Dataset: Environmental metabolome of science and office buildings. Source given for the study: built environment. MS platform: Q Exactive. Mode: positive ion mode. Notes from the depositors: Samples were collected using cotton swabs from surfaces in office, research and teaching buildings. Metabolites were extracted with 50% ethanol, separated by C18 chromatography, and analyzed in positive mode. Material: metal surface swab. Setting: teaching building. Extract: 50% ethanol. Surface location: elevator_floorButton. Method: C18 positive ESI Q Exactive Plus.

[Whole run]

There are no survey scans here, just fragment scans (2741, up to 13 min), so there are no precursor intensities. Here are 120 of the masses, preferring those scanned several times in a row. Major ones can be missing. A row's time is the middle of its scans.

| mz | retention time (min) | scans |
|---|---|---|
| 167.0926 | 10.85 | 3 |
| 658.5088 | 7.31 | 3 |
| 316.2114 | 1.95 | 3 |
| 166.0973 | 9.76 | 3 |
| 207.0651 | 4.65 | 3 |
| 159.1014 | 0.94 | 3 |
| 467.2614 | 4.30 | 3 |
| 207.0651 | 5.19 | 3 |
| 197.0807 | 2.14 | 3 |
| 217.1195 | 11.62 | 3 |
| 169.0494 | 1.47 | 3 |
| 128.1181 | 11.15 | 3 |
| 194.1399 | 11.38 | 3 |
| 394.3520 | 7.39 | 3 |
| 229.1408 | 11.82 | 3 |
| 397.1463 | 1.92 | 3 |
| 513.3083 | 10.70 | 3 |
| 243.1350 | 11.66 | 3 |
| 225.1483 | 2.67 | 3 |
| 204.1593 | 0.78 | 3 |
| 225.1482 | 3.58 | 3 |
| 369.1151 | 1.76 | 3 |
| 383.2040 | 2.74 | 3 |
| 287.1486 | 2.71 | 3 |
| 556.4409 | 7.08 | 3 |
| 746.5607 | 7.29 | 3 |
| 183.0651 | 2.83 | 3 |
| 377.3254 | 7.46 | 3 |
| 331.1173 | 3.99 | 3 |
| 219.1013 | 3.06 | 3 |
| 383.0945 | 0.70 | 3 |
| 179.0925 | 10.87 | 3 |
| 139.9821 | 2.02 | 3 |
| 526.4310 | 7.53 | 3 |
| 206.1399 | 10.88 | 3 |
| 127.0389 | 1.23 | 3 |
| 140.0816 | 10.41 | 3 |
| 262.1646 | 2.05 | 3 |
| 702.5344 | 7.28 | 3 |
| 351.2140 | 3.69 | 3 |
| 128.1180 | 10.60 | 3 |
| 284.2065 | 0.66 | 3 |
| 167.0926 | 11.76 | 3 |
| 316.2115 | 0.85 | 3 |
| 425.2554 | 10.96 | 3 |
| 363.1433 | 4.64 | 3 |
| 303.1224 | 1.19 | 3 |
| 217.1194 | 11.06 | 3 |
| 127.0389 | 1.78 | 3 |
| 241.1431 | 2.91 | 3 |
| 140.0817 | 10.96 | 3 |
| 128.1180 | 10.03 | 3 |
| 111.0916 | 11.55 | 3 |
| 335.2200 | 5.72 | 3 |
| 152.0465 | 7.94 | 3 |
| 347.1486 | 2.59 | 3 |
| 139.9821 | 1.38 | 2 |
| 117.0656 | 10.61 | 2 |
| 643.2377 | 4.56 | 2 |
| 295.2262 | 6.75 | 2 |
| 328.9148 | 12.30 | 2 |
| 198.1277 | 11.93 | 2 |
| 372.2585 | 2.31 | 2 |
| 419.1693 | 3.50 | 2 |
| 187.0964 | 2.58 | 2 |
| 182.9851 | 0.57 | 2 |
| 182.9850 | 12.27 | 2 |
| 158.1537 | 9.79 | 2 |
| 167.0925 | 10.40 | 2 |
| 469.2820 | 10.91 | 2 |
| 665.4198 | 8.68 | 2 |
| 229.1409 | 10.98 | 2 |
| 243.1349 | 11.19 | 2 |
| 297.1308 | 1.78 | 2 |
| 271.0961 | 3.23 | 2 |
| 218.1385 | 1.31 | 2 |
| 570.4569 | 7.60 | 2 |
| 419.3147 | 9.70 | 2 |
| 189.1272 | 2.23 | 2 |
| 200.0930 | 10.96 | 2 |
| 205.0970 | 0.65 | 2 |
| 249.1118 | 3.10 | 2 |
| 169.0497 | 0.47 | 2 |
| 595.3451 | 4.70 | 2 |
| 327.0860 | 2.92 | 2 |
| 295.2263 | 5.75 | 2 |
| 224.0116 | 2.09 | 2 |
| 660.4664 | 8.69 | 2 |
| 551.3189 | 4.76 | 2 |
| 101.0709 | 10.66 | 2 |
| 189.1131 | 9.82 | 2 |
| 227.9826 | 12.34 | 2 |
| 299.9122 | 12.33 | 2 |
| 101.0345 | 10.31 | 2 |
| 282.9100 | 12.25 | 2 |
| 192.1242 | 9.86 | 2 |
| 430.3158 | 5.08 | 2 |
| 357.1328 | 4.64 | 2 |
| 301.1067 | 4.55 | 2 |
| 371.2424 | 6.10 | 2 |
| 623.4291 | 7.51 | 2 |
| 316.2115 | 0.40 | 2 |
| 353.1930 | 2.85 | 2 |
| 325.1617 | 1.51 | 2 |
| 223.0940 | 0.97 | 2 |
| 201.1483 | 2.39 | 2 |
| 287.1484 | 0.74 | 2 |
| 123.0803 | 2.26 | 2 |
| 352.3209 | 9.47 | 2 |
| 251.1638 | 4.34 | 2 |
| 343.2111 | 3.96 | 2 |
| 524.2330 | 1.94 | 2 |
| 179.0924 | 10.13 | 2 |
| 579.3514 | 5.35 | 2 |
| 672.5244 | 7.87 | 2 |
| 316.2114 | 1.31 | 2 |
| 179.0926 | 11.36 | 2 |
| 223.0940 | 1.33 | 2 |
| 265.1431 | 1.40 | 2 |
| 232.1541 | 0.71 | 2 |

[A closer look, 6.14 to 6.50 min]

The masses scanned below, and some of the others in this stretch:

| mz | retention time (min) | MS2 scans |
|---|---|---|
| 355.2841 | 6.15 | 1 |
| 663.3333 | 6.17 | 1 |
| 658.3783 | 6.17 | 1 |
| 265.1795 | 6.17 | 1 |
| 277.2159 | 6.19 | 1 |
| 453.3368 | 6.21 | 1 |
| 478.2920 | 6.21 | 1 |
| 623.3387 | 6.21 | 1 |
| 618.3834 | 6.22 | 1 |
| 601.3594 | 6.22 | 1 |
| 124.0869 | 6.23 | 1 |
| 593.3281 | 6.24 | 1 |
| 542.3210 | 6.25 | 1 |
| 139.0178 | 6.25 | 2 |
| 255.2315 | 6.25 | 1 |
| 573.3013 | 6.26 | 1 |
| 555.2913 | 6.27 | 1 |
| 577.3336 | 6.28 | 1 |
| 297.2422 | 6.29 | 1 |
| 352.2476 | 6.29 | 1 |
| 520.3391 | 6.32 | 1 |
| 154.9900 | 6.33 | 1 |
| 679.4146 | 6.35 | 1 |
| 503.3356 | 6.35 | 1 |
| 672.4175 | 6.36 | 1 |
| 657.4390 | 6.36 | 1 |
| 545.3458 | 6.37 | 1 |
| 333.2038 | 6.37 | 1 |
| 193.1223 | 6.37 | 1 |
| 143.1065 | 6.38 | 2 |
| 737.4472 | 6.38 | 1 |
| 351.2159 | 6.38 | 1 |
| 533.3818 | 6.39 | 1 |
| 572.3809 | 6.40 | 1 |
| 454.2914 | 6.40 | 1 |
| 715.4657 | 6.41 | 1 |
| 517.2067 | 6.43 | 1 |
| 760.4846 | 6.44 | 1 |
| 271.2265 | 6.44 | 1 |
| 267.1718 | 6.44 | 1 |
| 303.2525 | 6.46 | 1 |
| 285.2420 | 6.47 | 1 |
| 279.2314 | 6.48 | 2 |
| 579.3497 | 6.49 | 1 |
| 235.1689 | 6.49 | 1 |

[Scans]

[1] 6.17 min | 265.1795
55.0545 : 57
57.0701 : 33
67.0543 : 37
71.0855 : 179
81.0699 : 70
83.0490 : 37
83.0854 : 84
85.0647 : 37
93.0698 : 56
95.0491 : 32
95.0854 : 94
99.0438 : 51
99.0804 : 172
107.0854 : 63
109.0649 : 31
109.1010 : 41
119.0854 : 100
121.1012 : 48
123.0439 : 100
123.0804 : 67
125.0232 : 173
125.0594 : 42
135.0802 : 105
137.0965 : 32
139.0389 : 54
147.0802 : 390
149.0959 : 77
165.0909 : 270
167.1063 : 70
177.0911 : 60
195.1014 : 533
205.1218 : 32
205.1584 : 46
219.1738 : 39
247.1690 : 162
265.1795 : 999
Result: Ion formula C16H25O3+; adduct and structure open.
Annotated peaks:
- 55.0545 = C4H7+
- 57.0701 = C4H9+
- 67.0543 = C5H7+
- 71.0855 = C5H11+
- 81.0699 = C6H9+
- 83.0490 = C5H7O+
- 83.0854 = C6H11+
- 85.0647 = C5H9O+
- 93.0698 = C7H9+
- 95.0491 = C6H7O+
- 95.0854 = C7H11+
- 99.0438 = C5H7O2+
- 99.0804 = C6H11O+
- 107.0854 = C8H11+
- 109.0649 = C7H9O+
- 109.1010 = C8H13+
- 119.0854 = C9H11+
- 121.1012 = C9H13+
- 123.0439 = C7H7O2+
- 123.0804 = C8H11O+
- 125.0232 = C6H5O3+
- 125.0594 = C7H9O2+
- 135.0802 = C9H11O+
- 137.0965 = C9H13O+
- 139.0389 = C7H7O3+
- 147.0802 = C10H11O+
- 149.0959 = C10H13O+
- 165.0909 = C10H13O2+
- 167.1063 = C10H15O2+ (loss of C6H10O)
- 177.0911 = C11H13O2+ (loss of C5H12O)
- 195.1014 = C11H15O3+ (loss of C5H10)
- 205.1218 = C13H17O2+ (loss of C3H8O)
- 205.1584 = C14H21O+ (loss of C2H4O2)
- 219.1738 = C15H23O+ (loss of CH2O2)
- 247.1690 = C16H23O2+ (loss of H2O)
- 265.1795 = precursor

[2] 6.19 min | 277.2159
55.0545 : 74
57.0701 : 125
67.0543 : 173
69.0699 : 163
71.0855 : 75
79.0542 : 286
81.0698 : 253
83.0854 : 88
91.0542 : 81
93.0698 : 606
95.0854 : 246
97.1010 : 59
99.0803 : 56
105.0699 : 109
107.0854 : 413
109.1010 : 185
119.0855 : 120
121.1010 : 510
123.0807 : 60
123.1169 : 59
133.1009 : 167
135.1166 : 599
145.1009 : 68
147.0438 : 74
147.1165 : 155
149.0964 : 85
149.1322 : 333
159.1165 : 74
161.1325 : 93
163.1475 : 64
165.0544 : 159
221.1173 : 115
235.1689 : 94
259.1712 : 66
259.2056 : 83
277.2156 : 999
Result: Ion formula C18H29O2+; adduct and structure open.
Annotated peaks:
- 55.0545 = C4H7+
- 57.0701 = C4H9+
- 67.0543 = C5H7+
- 69.0699 = C5H9+
- 71.0855 = C5H11+
- 79.0542 = C6H7+
- 81.0698 = C6H9+
- 83.0854 = C6H11+
- 91.0542 = C7H7+
- 93.0698 = C7H9+
- 95.0854 = C7H11+
- 97.1010 = C7H13+
- 99.0803 = C6H11O+
- 105.0699 = C8H9+
- 107.0854 = C8H11+
- 109.1010 = C8H13+
- 119.0855 = C9H11+
- 121.1010 = C9H13+
- 123.0807 = C8H11O+
- 123.1169 = C9H15+
- 133.1009 = C10H13+
- 135.1166 = C10H15+
- 145.1009 = C11H13+
- 147.1165 = C11H15+
- 149.0964 = C10H13O+
- 149.1322 = C11H17+
- 159.1165 = C12H15+
- 161.1325 = C12H17+
- 163.1475 = C12H19+
- 235.1689 = C15H23O2+ (loss of C3H6)
- 259.2056 = C18H27O+ (loss of H2O)
- 277.2156 = precursor

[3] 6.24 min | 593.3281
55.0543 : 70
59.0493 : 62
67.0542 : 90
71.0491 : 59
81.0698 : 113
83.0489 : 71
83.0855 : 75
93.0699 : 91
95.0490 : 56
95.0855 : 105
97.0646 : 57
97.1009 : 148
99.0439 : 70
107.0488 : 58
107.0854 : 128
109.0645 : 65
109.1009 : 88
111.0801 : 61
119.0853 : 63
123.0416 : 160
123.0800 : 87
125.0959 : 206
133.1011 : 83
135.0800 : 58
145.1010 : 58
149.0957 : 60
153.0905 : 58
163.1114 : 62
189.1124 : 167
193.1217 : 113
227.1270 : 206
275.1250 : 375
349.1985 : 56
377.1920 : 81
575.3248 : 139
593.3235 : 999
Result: Small ions: 163.1114 C11H15O+, 149.0957 C10H13O+, 145.1010 C11H13+, 135.0800 C9H11O+, 133.1011 C10H13+, 123.0800 C8H11O+, 119.0853 C9H11+, 111.0801 C7H11O+, 109.1009 C8H13+, 109.0645 C7H9O+, 107.0854 C8H11+, 107.0488 C7H7O+, 99.0439 C5H7O2+, 97.1009 C7H13+, 97.0646 C6H9O+, 95.0855 C7H11+, 95.0490 C6H7O+, 93.0699 C7H9+, 83.0855 C6H11+, 83.0489 C5H7O+, 81.0698 C6H9+, 71.0491 C4H7O+, 67.0542 C5H7+, 59.0493 C3H7O+, 55.0543 C4H7+. Formula candidates: C30H50NaO10+ 0.17. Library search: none.

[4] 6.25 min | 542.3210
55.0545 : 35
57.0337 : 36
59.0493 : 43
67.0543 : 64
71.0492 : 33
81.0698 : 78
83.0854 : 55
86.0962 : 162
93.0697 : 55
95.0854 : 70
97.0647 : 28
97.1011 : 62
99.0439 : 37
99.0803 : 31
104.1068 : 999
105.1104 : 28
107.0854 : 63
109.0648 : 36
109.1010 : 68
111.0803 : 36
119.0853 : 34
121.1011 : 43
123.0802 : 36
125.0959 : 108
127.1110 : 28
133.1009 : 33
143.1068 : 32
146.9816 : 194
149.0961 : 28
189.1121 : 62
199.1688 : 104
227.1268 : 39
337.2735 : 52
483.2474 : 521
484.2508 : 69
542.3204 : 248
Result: C26H50NNaO7P+; most likely C26H50NO7P as [M+Na]+. No structure assigned.
Annotated peaks:
- 59.0493 = C3H7O+
- 67.0543 = C5H7+
- 81.0698 = C6H9+
- 83.0854 = C6H11+
- 86.0962 = C5H12N+
- 93.0697 = C7H9+
- 95.0854 = C7H11+
- 97.1011 = C7H13+
- 104.1068 = C5H14NO+
- 107.0854 = C8H11+
- 109.1010 = C8H13+
- 121.1011 = C9H13+
- 146.9816 = C2H5NaO4P+
- 189.1121 = C9H17O4+
- 199.1688 = C12H23O2+
- 337.2735 = C21H37O3+
- 483.2474 = C23H41NaO7P+ (loss of C3H9N)
- 542.3204 = precursor

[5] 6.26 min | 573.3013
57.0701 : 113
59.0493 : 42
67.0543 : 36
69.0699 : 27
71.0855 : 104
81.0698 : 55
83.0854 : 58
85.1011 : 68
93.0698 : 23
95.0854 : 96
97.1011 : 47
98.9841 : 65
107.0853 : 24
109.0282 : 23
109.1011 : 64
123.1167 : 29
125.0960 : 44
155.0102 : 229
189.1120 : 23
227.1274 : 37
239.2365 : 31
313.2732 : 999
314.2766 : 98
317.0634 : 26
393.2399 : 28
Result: Likely the lipid LPI 16:0 (C25H49O12P, [M+H]+).
Annotated peaks:
- 57.0701 = C4H9+
- 59.0493 = C3H7O+
- 71.0855 = C5H11+
- 81.0698 = C6H9+
- 83.0854 = C6H11+
- 85.1011 = C6H13+
- 95.0854 = C7H11+
- 97.1011 = C7H13+
- 98.9841 = H4O4P+
- 109.1011 = C8H13+
- 155.0102 = C3H8O5P+
- 313.2732 = C19H37O3+

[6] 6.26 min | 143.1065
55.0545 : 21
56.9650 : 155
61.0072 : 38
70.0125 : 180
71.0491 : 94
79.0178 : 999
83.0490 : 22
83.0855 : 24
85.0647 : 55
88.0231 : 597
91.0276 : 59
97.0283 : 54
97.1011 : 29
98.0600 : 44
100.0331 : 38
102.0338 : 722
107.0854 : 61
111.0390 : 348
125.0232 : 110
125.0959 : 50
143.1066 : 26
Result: C8H15O2+; most likely C8H14O2 as [M+H]+. No structure assigned. Some main peaks are unassigned, so the spectrum may be mixed.

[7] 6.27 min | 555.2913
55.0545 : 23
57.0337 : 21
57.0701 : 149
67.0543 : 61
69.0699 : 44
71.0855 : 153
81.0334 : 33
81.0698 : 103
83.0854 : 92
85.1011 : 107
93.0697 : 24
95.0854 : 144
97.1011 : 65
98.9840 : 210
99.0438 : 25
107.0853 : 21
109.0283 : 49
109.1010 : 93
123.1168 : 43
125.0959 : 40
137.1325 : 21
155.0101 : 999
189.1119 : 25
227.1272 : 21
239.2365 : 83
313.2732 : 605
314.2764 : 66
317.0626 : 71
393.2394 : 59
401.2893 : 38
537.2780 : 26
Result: Appears at about the same time as scan 5, and the two masses fit one molecule, C25H49O12P, as [M+H]+ there and [M+H-H2O]+ here. Likely the lipid LPI 16:0 (C25H49O12P, [M+H-H2O]+).
Annotated peaks:
- 57.0701 = C4H9+
- 67.0543 = C5H7+
- 69.0699 = C5H9+
- 71.0855 = C5H11+
- 81.0698 = C6H9+
- 83.0854 = C6H11+
- 85.1011 = C6H13+
- 95.0854 = C7H11+
- 97.1011 = C7H13+
- 98.9840 = H4O4P+
- 109.0283 = C6H5O2+
- 109.1010 = C8H13+
- 123.1168 = C9H15+
- 155.0101 = C3H8O5P+
- 239.2365 = C16H31O+
- 313.2732 = C19H37O3+
- 317.0626 = C9H18O10P+
- 393.2394 = C19H38O6P+

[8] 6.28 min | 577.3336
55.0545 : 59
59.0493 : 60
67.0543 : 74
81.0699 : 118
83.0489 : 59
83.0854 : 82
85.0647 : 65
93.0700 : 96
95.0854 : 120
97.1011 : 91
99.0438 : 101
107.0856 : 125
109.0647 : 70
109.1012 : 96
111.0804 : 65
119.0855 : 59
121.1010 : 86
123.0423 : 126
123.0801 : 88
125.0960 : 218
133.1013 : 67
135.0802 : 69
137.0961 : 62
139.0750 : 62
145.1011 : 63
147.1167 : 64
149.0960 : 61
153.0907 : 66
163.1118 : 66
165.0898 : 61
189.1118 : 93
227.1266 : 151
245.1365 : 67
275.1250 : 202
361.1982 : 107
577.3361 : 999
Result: C30H50NaO9+; most likely C30H50O9 as [M+Na]+. No structure assigned. A better scan would help confirm this.
Annotated peaks:
- 55.0545 = C4H7+
- 59.0493 = C3H7O+
- 67.0543 = C5H7+
- 81.0699 = C6H9+
- 83.0489 = C5H7O+
- 83.0854 = C6H11+
- 85.0647 = C5H9O+
- 93.0700 = C7H9+
- 95.0854 = C7H11+
- 97.1011 = C7H13+
- 99.0438 = C5H7O2+
- 107.0856 = C8H11+
- 109.0647 = C7H9O+
- 109.1012 = C8H13+
- 111.0804 = C7H11O+
- 119.0855 = C9H11+
- 121.1010 = C9H13+
- 123.0423 = C5H8NaO2+
- 123.0801 = C8H11O+
- 133.1013 = C10H13+
- 135.0802 = C9H11O+
- 137.0961 = C9H13O+
- 139.0750 = C8H11O2+
- 145.1011 = C11H13+
- 147.1167 = C11H15+
- 149.0960 = C10H13O+
- 153.0907 = C9H13O2+
- 163.1118 = C11H15O+
- 189.1118 = C9H17O4+
- 227.1266 = C12H19O4+
- 245.1365 = C10H22NaO5+
- 275.1250 = C14H20NaO4+
- 361.1982 = C19H30NaO5+
- 577.3361 = precursor

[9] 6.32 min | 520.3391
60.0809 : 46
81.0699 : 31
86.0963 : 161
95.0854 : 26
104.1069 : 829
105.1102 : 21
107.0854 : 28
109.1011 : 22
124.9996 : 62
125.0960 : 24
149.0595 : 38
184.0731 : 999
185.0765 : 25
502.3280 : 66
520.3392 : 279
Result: Elutes with scan 4, and the two masses fit one molecule, C26H50NO7P, as [M+Na]+ there and [M+H]+ here. lysophosphatidylcholine; LPC 18:2; C26H50NO7P; [M+H]+. The chain is known only by its carbons and double bonds.
Annotated peaks:
- 60.0809 = C3H10N+
- 86.0963 = C5H12N+
- 104.1069 = C5H14NO+
- 124.9996 = C2H6O4P+
- 184.0731 = C5H15NO4P+
- 502.3280 = C26H49NO6P+ (loss of H2O)
- 520.3392 = precursor

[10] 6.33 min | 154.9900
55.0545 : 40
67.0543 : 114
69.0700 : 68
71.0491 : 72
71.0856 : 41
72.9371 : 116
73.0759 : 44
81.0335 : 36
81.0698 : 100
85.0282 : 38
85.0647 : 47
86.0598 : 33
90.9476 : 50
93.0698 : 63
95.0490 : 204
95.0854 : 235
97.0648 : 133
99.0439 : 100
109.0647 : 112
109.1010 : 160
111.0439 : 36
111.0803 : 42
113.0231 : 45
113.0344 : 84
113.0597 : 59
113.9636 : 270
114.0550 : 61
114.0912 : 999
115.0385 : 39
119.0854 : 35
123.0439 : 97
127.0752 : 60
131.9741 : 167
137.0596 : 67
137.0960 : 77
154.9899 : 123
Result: No confident formula. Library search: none.

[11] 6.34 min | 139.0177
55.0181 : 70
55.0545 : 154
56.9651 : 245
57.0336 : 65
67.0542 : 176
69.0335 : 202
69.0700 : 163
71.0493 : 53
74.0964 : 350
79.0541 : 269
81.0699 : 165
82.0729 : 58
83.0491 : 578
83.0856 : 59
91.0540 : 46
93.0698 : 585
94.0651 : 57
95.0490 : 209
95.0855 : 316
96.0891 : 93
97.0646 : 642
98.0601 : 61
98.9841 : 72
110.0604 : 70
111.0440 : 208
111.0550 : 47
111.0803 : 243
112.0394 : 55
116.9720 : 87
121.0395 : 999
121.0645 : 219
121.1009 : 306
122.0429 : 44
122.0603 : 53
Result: Small ions: 71.0493 C4H7O+, 57.0336 C3H5O+, 55.0545 C4H7+. No confident formula. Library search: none.

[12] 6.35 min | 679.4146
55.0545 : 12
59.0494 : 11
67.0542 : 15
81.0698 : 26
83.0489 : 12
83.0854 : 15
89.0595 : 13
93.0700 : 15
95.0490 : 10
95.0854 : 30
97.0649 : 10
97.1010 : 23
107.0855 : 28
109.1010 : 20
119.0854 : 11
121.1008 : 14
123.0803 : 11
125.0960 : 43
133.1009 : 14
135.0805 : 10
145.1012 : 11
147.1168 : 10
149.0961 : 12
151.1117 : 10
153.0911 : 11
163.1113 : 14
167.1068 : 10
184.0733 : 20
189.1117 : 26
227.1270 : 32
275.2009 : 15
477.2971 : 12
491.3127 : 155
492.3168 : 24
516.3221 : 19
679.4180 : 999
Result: Small ions: 167.1068 C10H15O2+, 163.1113 C11H15O+, 153.0911 C9H13O2+, 151.1117 C10H15O+, 149.0961 C10H13O+, 147.1168 C11H15+, 145.1012 C11H13+, 135.0805 C9H11O+, 133.1009 C10H13+, 123.0803 C8H11O+, 121.1008 C9H13+, 119.0854 C9H11+, 109.1010 C8H13+, 107.0855 C8H11+, 97.1010 C7H13+, 97.0649 C6H9O+, 95.0854 C7H11+, 95.0490 C6H7O+, 93.0700 C7H9+, 89.0595 C4H9O2+, 83.0854 C6H11+, 83.0489 C5H7O+, 81.0698 C6H9+, 67.0542 C5H7+, 59.0494 C3H7O+, 55.0545 C4H7+. Formula candidates: C36H59N2O10+ 0.09. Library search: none.

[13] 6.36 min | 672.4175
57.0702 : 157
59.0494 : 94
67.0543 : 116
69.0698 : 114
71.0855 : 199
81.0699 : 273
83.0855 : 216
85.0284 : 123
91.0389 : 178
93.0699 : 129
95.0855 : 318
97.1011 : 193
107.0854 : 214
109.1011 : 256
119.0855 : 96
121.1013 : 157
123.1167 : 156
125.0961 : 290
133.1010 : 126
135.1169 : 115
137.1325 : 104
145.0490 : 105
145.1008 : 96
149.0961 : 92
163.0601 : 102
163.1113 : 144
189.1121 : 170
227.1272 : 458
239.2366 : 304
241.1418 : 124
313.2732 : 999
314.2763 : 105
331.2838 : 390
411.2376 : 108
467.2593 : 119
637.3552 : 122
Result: Ion formula probably C31H62NO14+.
Annotated peaks:
- 57.0702 = C4H9+
- 59.0494 = C3H7O+
- 67.0543 = C5H7+
- 69.0698 = C5H9+
- 71.0855 = C5H11+
- 81.0699 = C6H9+
- 83.0855 = C6H11+
- 85.0284 = C4H5O2+
- 91.0389 = C3H7O3+
- 93.0699 = C7H9+
- 95.0855 = C7H11+
- 97.1011 = C7H13+
- 107.0854 = C8H11+
- 109.1011 = C8H13+
- 119.0855 = C9H11+
- 121.1013 = C9H13+
- 123.1167 = C9H15+
- 133.1010 = C10H13+
- 135.1169 = C10H15+
- 137.1325 = C10H17+
- 145.0490 = C6H9O4+
- 145.1008 = C11H13+
- 149.0961 = C10H13O+
- 163.0601 = C6H11O5+
- 163.1113 = C11H15O+
- 189.1121 = C9H17O4+
- 227.1272 = C12H19O4+
- 239.2366 = C16H31O+
- 313.2732 = C19H37O3+
- 331.2838 = C19H39O4+

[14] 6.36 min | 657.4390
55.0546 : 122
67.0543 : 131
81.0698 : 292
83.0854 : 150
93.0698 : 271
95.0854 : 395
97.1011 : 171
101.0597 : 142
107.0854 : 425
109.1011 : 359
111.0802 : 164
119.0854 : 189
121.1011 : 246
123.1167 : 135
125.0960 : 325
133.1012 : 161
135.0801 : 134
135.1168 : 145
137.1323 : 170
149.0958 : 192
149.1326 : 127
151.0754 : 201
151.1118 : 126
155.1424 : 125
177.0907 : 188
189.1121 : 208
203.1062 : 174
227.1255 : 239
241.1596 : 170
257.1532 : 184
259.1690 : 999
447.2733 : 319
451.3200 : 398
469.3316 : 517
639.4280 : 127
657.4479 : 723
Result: Neutral losses: H2O to 639.4280. Small ions: 151.1118 C10H15O+, 151.0754 C9H11O2+, 149.1326 C11H17+, 149.0958 C10H13O+, 137.1323 C10H17+, 135.1168 C10H15+, 135.0801 C9H11O+, 133.1012 C10H13+, 123.1167 C9H15+, 121.1011 C9H13+, 119.0854 C9H11+, 111.0802 C7H11O+, 109.1011 C8H13+, 107.0854 C8H11+, 101.0597 C5H9O2+, 97.1011 C7H13+, 95.0854 C7H11+, 93.0698 C7H9+, 83.0854 C6H11+, 81.0698 C6H9+, 67.0543 C5H7+, 55.0546 C4H7+. No confident formula. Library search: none.

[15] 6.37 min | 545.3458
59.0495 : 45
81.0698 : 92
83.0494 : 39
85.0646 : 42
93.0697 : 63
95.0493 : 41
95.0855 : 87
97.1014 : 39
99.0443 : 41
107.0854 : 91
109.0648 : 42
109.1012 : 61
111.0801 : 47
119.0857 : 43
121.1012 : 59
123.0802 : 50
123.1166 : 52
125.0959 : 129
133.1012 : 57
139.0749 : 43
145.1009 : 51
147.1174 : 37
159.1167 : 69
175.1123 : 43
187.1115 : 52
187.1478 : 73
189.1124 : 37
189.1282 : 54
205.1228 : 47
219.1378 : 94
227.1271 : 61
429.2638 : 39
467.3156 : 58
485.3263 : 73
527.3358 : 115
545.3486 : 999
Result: Ion formula probably C32H49O7+. A better scan would help confirm this.
Annotated peaks:
- 59.0495 = C3H7O+
- 81.0698 = C6H9+
- 83.0494 = C5H7O+
- 85.0646 = C5H9O+
- 93.0697 = C7H9+
- 95.0493 = C6H7O+
- 95.0855 = C7H11+
- 97.1014 = C7H13+
- 99.0443 = C5H7O2+
- 107.0854 = C8H11+
- 109.0648 = C7H9O+
- 109.1012 = C8H13+
- 111.0801 = C7H11O+
- 119.0857 = C9H11+
- 121.1012 = C9H13+
- 123.0802 = C8H11O+
- 123.1166 = C9H15+
- 133.1012 = C10H13+
- 139.0749 = C8H11O2+
- 145.1009 = C11H13+
- 147.1174 = C11H15+
- 159.1167 = C12H15+
- 175.1123 = C12H15O+
- 187.1115 = C13H15O+
- 187.1478 = C14H19+
- 189.1124 = C9H17O4+
- 189.1282 = C13H17O+
- 205.1228 = C13H17O2+
- 219.1378 = C14H19O2+
- 227.1271 = C12H19O4+
- 429.2638 = C26H37O5+
- 467.3156 = C30H43O4+ (loss of C2H6O3)
- 485.3263 = C30H45O5+ (loss of C2H4O2)
- 527.3358 = C32H47O6+ (loss of H2O)
- 545.3486 = precursor

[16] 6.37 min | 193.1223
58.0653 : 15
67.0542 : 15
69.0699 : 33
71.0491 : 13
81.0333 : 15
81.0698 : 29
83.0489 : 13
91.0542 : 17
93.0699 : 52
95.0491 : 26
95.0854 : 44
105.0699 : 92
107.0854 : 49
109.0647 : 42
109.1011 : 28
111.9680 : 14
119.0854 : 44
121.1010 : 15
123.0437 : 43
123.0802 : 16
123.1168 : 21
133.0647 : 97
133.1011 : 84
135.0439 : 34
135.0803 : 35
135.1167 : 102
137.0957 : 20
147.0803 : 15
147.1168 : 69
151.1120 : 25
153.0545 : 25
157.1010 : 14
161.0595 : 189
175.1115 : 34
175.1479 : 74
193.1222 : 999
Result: Ion formula C12H17O2+; adduct and structure open.
Annotated peaks:
- 67.0542 = C5H7+
- 69.0699 = C5H9+
- 71.0491 = C4H7O+
- 81.0333 = C5H5O+
- 81.0698 = C6H9+
- 83.0489 = C5H7O+
- 91.0542 = C7H7+
- 93.0699 = C7H9+
- 95.0491 = C6H7O+ (loss of C6H10O)
- 95.0854 = C7H11+ (loss of C5H6O2)
- 105.0699 = C8H9+ (loss of C4H8O2)
- 107.0854 = C8H11+ (loss of C4H6O2)
- 109.0647 = C7H9O+ (loss of C5H8O)
- 109.1011 = C8H13+ (loss of C4H4O2)
- 119.0854 = C9H11+ (loss of C3H6O2)
- 121.1010 = C9H13+ (loss of C3H4O2)
- 123.0437 = C7H7O2+ (loss of C5H10)
- 123.0802 = C8H11O+ (loss of C4H6O)
- 123.1168 = C9H15+ (loss of C3H2O2)
- 133.0647 = C9H9O+ (loss of C3H8O)
- 133.1011 = C10H13+ (loss of C2H4O2)
- 135.0439 = C8H7O2+ (loss of C4H10)
- 135.0803 = C9H11O+ (loss of C3H6O)
- 135.1167 = C10H15+ (loss of C2H2O2)
- 137.0957 = C9H13O+ (loss of C3H4O)
- 147.0803 = C10H11O+ (loss of C2H6O)
- 147.1168 = C11H15+ (loss of CH2O2)
- 151.1120 = C10H15O+ (loss of C2H2O)
- 157.1010 = C12H13+ (loss of 2 H2O)
- 175.1115 = C12H15O+ (loss of H2O)
- 193.1222 = precursor

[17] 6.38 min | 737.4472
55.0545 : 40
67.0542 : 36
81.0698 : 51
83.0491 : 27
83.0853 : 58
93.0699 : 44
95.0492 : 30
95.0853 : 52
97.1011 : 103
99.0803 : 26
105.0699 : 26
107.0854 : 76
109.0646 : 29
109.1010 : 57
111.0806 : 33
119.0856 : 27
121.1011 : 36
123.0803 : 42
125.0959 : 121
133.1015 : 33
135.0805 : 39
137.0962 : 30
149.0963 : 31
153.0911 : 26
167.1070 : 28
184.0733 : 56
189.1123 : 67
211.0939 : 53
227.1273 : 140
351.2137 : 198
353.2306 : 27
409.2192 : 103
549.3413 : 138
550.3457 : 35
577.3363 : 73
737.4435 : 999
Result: Small ions: 167.1070 C10H15O2+, 153.0911 C9H13O2+, 149.0963 C10H13O+, 137.0962 C9H13O+, 135.0805 C9H11O+, 133.1015 C10H13+, 123.0803 C8H11O+, 121.1011 C9H13+, 119.0856 C9H11+, 111.0806 C7H11O+, 109.1010 C8H13+, 109.0646 C7H9O+, 107.0854 C8H11+, 105.0699 C8H9+, 99.0803 C6H11O+, 97.1011 C7H13+, 95.0853 C7H11+, 95.0492 C6H7O+, 93.0699 C7H9+, 83.0853 C6H11+, 83.0491 C5H7O+, 81.0698 C6H9+, 67.0542 C5H7+, 55.0545 C4H7+. No confident formula. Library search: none.

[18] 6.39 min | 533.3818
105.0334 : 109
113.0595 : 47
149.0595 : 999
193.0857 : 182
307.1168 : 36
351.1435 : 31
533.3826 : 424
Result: Ion formula probably C30H54NaO6+. A better scan would help confirm this.
Annotated peaks:
- 105.0334 = C7H5O+
- 113.0595 = C6H9O2+
- 149.0595 = C9H9O2+
- 193.0857 = C11H13O3+
- 533.3826 = precursor

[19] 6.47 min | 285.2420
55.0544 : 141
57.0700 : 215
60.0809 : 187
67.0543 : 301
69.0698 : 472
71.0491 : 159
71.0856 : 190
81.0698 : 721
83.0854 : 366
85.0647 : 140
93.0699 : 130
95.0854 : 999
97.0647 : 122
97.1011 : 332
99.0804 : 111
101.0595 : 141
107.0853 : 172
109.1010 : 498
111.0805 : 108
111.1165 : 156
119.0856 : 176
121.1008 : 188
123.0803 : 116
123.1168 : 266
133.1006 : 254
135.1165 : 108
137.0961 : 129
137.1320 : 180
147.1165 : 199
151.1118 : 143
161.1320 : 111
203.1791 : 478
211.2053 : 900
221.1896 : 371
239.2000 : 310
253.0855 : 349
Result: C17H33O3+; most likely C17H32O3 as [M+H]+. No structure assigned.
Annotated peaks:
- 55.0544 = C4H7+
- 57.0700 = C4H9+
- 67.0543 = C5H7+
- 69.0698 = C5H9+
- 71.0491 = C4H7O+
- 71.0856 = C5H11+
- 81.0698 = C6H9+
- 83.0854 = C6H11+
- 85.0647 = C5H9O+
- 93.0699 = C7H9+
- 95.0854 = C7H11+
- 97.0647 = C6H9O+
- 97.1011 = C7H13+
- 99.0804 = C6H11O+
- 101.0595 = C5H9O2+
- 107.0853 = C8H11+
- 109.1010 = C8H13+
- 111.0805 = C7H11O+
- 111.1165 = C8H15+
- 119.0856 = C9H11+
- 121.1008 = C9H13+
- 123.0803 = C8H11O+
- 123.1168 = C9H15+
- 133.1006 = C10H13+
- 135.1165 = C10H15+
- 137.0961 = C9H13O+
- 137.1320 = C10H17+
- 147.1165 = C11H15+
- 151.1118 = C10H15O+
- 203.1791 = C15H23+
- 211.2053 = C14H27O+ (loss of C3H6O2)
- 221.1896 = C15H25O+
- 239.2000 = C15H27O2+ (loss of C2H6O)

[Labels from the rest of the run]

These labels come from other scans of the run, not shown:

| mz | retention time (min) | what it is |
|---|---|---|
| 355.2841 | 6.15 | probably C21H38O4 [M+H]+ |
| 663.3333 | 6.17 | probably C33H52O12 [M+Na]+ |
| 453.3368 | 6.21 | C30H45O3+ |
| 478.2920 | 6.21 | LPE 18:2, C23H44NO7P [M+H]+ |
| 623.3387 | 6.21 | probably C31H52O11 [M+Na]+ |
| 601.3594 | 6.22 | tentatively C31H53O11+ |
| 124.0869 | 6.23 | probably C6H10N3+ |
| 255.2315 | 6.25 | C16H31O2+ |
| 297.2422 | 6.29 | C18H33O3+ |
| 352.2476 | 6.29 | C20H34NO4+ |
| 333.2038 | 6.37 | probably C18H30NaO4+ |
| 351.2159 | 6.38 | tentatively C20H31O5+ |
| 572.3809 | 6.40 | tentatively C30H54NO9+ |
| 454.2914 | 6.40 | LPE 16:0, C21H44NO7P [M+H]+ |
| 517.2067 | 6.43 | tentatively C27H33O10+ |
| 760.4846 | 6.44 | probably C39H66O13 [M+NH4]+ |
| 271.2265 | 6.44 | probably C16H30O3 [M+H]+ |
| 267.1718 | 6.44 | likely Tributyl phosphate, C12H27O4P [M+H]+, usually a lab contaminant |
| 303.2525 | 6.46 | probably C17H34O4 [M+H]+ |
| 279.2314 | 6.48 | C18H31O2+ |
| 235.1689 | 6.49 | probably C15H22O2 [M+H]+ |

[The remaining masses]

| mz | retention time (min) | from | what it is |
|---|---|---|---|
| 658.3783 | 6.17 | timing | probably [M+NH4]+ of the molecule that gives 663.3333 (C33H52O12) |
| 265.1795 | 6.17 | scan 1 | C16H25O3+ |
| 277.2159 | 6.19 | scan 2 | C18H29O2+ |
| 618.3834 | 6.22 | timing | probably [M+NH4]+ of the molecule that gives 623.3387 (C31H52O11) |
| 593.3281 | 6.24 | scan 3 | unknown |
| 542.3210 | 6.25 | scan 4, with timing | probably [M+Na]+ of the molecule that gives 520.3391 (LPC 18:2) |
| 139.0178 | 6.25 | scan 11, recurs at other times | unknown (perhaps background, or a peak's tail) |
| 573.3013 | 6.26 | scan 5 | likely LPI 16:0, C25H49O12P [M+H]+ |
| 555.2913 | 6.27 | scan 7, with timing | probably [M+H-H2O]+ of the molecule that gives 573.3013 (likely LPI 16:0) |
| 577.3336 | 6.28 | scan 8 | probably C30H50O9 [M+Na]+ |
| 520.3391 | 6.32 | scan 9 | LPC 18:2, C26H50NO7P [M+H]+ |
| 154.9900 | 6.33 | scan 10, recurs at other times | unknown (perhaps background, or a peak's tail) |
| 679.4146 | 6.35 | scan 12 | unknown |
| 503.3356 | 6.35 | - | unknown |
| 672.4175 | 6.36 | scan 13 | tentatively C31H62NO14+ |
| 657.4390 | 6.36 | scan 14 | unknown |
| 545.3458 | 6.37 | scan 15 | tentatively C32H49O7+ |
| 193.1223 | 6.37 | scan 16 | C12H17O2+ |
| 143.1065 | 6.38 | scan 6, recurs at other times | probably C8H14O2 [M+H]+ (the spectrum may be mixed) (perhaps background, or a peak's tail) |
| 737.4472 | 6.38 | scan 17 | unknown |
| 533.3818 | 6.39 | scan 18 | tentatively C30H54NaO6+ |
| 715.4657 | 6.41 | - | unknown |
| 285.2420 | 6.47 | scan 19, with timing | probably [M+H-H2O]+ of the molecule that gives 303.2525 (C17H34O4) |
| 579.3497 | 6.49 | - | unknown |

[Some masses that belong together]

- At 6.17 min, 2 masses probably come from one molecule, C33H52O12: 663.3333 [M+Na]+ and 658.3783 [M+NH4]+.
- At 6.21 min, 2 masses probably come from one molecule, C31H52O11: 623.3387 [M+Na]+ and 618.3834 [M+NH4]+.
- At 6.26 min, 2 masses probably come from one molecule, likely LPI 16:0 (C25H49O12P): 573.3013 [M+H]+ and 555.2913 [M+H-H2O]+.
- At 6.32 min, 2 masses probably come from one molecule, LPC 18:2 (C26H50NO7P): 520.3391 [M+H]+ and 542.3210 [M+Na]+.
- At 6.46 min, 2 masses probably come from one molecule, C17H34O4: 303.2525 [M+H]+ and 285.2420 [M+H-H2O]+.